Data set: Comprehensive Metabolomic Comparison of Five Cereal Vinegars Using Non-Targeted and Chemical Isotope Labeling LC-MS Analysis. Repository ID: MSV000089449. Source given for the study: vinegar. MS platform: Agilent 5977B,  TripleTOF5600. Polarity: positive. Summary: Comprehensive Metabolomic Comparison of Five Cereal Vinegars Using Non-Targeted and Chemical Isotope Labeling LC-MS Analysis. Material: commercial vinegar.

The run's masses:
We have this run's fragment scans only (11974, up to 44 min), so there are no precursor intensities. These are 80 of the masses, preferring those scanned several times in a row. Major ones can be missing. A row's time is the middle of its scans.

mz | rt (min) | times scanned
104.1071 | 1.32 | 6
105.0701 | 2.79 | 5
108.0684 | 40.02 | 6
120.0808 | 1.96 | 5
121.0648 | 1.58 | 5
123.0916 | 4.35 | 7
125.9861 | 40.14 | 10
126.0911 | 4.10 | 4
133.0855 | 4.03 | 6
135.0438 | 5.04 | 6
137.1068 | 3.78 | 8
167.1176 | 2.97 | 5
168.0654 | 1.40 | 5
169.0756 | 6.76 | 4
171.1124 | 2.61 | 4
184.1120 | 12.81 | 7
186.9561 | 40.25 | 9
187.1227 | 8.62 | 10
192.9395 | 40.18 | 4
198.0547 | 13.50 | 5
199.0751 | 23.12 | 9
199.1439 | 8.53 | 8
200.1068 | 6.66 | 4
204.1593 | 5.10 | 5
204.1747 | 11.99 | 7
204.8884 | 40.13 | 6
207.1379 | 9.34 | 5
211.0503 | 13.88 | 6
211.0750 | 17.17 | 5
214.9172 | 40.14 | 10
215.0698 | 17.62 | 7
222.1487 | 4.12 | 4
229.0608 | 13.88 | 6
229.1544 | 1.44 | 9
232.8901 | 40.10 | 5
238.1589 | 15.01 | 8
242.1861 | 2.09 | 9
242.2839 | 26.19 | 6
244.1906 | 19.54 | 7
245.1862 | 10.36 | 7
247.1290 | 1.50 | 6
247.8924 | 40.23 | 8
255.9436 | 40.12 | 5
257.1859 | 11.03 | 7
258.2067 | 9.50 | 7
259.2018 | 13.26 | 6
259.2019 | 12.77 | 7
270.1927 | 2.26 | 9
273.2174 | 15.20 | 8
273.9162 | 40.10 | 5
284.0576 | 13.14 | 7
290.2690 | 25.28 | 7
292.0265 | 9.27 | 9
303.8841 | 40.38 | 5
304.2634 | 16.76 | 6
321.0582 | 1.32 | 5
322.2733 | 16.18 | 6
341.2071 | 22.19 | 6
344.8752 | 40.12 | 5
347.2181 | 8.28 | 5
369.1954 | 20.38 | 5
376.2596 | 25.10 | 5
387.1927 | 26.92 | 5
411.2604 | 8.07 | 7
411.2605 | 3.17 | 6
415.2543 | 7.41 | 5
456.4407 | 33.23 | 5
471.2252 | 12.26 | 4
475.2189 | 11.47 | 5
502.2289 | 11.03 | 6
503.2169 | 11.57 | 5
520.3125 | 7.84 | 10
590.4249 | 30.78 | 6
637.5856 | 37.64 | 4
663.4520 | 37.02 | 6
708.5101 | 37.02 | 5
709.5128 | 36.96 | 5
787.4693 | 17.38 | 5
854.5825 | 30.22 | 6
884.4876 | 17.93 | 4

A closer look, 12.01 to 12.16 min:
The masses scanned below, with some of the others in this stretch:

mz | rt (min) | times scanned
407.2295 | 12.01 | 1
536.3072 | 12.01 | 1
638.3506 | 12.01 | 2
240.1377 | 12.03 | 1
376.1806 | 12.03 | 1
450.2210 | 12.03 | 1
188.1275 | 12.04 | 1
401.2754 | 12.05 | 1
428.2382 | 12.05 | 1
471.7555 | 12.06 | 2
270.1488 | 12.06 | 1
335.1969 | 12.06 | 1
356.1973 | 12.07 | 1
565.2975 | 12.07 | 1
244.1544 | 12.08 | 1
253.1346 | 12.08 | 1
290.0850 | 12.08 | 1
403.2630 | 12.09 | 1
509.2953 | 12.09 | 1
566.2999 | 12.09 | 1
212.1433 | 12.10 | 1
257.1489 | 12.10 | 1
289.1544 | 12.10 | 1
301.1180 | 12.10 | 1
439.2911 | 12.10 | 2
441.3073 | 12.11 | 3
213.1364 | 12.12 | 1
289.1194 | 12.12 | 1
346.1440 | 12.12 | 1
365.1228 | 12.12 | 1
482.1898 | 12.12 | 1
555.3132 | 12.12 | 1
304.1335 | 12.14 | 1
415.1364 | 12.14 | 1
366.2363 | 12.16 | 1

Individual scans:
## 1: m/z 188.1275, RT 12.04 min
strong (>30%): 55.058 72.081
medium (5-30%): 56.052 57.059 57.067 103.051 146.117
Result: Fragment formulas: 146.117 C7H16NO2+, 72.081 C4H10N+. Ion C9H18NO3+, likely [M+H]+ of C9H17NO3; structure open.
Candidates for C9H17NO3 [M+H]+, with the chance of each: 3-methyl-2-(2-methylpropanoylamino)butanoic acid, CC(C)C(=O)NC(C(=O)O)C(C)C: 0.08; ethyl 2-acetamido-3-methylbutanoate, CCOC(=O)C(NC(C)=O)C(C)C: 0.03; not listed: 0.89

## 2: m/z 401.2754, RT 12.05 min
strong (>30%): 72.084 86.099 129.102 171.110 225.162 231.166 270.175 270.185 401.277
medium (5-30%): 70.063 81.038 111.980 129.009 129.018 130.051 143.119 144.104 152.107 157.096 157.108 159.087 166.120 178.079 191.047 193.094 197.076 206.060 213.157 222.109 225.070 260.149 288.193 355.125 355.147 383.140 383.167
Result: Assigned product ions: 270.185 C18H24NO+, 206.060 C14H8NO+, 143.119 C7H15N2O+, 129.102 C6H13N2O+. Tentative composition C19H37N4O5+.

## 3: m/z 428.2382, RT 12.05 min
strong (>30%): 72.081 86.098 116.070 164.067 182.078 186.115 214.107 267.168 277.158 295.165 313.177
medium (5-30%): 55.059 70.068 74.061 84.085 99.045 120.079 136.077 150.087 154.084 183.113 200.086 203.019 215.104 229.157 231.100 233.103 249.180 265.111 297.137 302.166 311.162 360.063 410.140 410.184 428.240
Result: Assigned product ions: 313.177 C15H25N2O5+, 214.107 C10H16NO4+, 72.081 C4H10N+. Tentative composition C20H34N3O7+.
Candidates for C20H33N3O7 [M+H]+, with the chance of each: CC(C)CC(NC(=O)CCC(=O)O)C(=O)NC(C(=O)N1CCCC1C(=O)O)C(C)C (in silico): 0.08; CCC(C)C(NC(=O)CCC(=O)O)C(=O)NC(C(=O)N1CCCC1C(=O)O)C(C)C (in silico): 0.03; not listed: 0.89

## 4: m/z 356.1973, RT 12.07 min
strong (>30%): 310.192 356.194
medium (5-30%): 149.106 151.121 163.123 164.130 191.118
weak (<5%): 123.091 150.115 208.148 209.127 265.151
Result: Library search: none. No confident formula. Precursor loses CH2O2 to 310.192. Low-mass fragments fit 163.123 C10H15N2+, 123.091 C7H11N2+.

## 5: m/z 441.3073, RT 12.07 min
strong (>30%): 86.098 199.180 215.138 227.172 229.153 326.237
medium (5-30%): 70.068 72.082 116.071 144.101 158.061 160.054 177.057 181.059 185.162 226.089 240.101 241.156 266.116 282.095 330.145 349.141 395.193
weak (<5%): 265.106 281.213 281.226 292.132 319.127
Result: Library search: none. No confident formula. Low-mass fragments fit 116.071 C5H10NO2+, 72.082 C4H10N+.

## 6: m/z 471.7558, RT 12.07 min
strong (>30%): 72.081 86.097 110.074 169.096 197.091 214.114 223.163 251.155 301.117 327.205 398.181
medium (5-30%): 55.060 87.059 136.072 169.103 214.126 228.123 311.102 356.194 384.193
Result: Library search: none. No confident formula. Low-mass fragments fit 169.103 C13H13+, 86.097 C5H12N+, 72.081 C4H10N+. Often a marker: 86.097 (leucine or isoleucine immonium); isomers are possible.

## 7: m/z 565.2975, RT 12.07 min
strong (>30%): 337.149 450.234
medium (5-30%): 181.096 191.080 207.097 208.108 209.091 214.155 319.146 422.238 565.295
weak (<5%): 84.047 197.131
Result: Fragments: 450.234 C21H32N5O6+, 422.238 C20H32N5O5+, 214.155 C10H20N3O2+, 208.108 C10H14N3O2+. Ion C26H41N6O8+, likely [M+H]+ of C26H40N6O8; structure open.
Candidates for C26H40N6O8 [M+H]+, with the chance of each: CCC(C)C(NC(=O)C(CCC(N)=O)NC(=O)C1CCCN1C(=O)C1CCC(=O)N1)C(=O)N1CCCC1C(=O)O (in silico): 0.13; CC(C)CC(NC(=O)C(CCC(N)=O)NC(=O)C1CCCN1C(=O)C1CCC(=O)N1)C(=O)N1CCCC1C(=O)O (in silico): 0.04; not listed: 0.83

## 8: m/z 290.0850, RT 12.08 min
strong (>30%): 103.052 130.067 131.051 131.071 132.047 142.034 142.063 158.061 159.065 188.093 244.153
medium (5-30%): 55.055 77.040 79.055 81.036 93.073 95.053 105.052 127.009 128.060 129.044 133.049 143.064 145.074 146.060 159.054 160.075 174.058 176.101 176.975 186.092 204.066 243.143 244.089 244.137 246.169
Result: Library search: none. No confident formula. Low-mass fragments fit 131.071 C6H11O3+, 79.055 C6H7+, 55.055 C4H7+.

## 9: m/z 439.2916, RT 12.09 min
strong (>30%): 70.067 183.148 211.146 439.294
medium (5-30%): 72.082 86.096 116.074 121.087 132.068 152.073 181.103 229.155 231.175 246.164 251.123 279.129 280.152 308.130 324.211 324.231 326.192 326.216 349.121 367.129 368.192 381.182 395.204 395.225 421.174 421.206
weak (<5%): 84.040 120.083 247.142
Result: Fragments: 229.155 C11H21N2O3+, 181.103 C14H13+, 86.096 C5H12N+, 72.082 C4H10N+. Tentative composition C22H39N4O5+.

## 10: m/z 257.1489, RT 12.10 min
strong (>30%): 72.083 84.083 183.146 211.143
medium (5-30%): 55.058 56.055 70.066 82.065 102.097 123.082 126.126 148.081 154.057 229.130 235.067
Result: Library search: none. No confident formula. Precursor loses CH2O2 to 211.143. Low-mass fragments fit 82.065 C5H8N+, 70.066 C4H8N+. Often a marker: 70.066 (proline immonium); isomers are possible.

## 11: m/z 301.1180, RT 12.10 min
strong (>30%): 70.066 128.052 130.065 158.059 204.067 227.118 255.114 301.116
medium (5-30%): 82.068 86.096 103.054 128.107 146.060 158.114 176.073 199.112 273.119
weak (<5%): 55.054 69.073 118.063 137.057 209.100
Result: Assigned product ions: 227.118 C14H15N2O+, 204.067 C11H10NO3+, 158.059 C10H8NO+, 130.065 C9H8N+. Ion formula C16H17N2O4+; adduct and structure open.

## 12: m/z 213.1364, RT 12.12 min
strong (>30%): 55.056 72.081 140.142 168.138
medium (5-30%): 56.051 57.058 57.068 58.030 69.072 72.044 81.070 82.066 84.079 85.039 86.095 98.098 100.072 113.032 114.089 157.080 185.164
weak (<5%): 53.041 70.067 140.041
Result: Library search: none. No confident formula. Low-mass fragments fit 82.066 C5H8N+, 81.070 C6H9+, 72.081 C4H10N+, 72.044 C3H6NO+, 58.030 C2H4NO+.

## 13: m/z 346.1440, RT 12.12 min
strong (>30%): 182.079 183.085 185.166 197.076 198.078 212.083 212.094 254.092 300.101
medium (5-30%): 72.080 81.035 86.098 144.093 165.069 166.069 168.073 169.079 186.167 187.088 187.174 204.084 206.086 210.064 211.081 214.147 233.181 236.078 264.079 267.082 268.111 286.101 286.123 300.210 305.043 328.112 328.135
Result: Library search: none. No confident formula. Precursor loses H2O to 328.135, C2H4O2 to 286.123. Low-mass fragments fit 72.080 C4H10N+.

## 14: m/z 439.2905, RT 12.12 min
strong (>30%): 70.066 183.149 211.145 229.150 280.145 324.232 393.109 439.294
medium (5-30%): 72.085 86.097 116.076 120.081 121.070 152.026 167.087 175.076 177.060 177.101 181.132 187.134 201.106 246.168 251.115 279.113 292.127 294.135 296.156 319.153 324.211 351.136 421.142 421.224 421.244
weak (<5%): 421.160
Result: Fragments: 211.145 C11H19N2O2+, 183.149 C10H19N2O+, 86.097 C5H12N+. Tentative composition C22H39N4O5+.

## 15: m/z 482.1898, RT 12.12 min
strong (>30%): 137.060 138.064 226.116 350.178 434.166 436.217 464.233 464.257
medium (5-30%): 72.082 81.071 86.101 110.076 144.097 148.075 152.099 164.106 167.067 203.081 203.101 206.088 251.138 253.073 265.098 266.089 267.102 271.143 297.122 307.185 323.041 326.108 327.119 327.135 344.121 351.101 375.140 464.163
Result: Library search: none. No confident formula. Low-mass fragments fit 81.071 C6H9+.

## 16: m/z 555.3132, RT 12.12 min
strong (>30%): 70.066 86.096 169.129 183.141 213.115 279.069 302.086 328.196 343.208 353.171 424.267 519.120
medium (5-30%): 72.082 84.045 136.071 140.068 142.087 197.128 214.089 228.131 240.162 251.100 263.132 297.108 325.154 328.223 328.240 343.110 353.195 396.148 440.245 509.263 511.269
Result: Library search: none. No confident formula. Low-mass fragments fit 142.087 C7H12NO2+, 86.096 C5H12N+, 84.045 C4H6NO+. Often a marker: 86.096 (leucine or isoleucine immonium); isomers are possible.

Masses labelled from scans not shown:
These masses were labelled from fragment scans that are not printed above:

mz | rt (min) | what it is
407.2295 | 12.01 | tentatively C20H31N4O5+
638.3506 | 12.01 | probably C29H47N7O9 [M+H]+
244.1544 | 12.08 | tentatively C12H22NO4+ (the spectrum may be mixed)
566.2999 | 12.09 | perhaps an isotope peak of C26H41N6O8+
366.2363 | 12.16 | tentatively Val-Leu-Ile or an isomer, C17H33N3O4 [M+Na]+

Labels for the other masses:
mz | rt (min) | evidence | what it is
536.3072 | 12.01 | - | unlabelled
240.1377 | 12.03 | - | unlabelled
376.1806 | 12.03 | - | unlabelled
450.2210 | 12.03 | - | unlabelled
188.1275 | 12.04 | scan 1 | probably C9H17NO3 [M+H]+
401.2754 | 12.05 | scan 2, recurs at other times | tentatively C19H37N4O5+ (perhaps background, or a peak's tail)
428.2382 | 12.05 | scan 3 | tentatively C20H34N3O7+
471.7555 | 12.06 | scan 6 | unlabelled
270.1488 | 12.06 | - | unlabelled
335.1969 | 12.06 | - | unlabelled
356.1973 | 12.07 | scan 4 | unlabelled
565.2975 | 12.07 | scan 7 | probably C26H40N6O8 [M+H]+
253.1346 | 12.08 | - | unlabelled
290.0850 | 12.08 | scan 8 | unlabelled
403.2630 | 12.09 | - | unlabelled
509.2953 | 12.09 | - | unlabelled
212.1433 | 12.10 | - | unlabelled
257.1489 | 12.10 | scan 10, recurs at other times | unlabelled (perhaps background, or a peak's tail)
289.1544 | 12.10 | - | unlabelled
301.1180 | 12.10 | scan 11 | C16H17N2O4+
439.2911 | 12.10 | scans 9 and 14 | tentatively C22H39N4O5+
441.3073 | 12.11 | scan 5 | unlabelled
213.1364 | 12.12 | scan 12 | unlabelled
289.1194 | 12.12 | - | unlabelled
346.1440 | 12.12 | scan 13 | unlabelled
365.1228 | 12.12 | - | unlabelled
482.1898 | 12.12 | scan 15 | unlabelled
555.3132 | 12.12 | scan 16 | unlabelled
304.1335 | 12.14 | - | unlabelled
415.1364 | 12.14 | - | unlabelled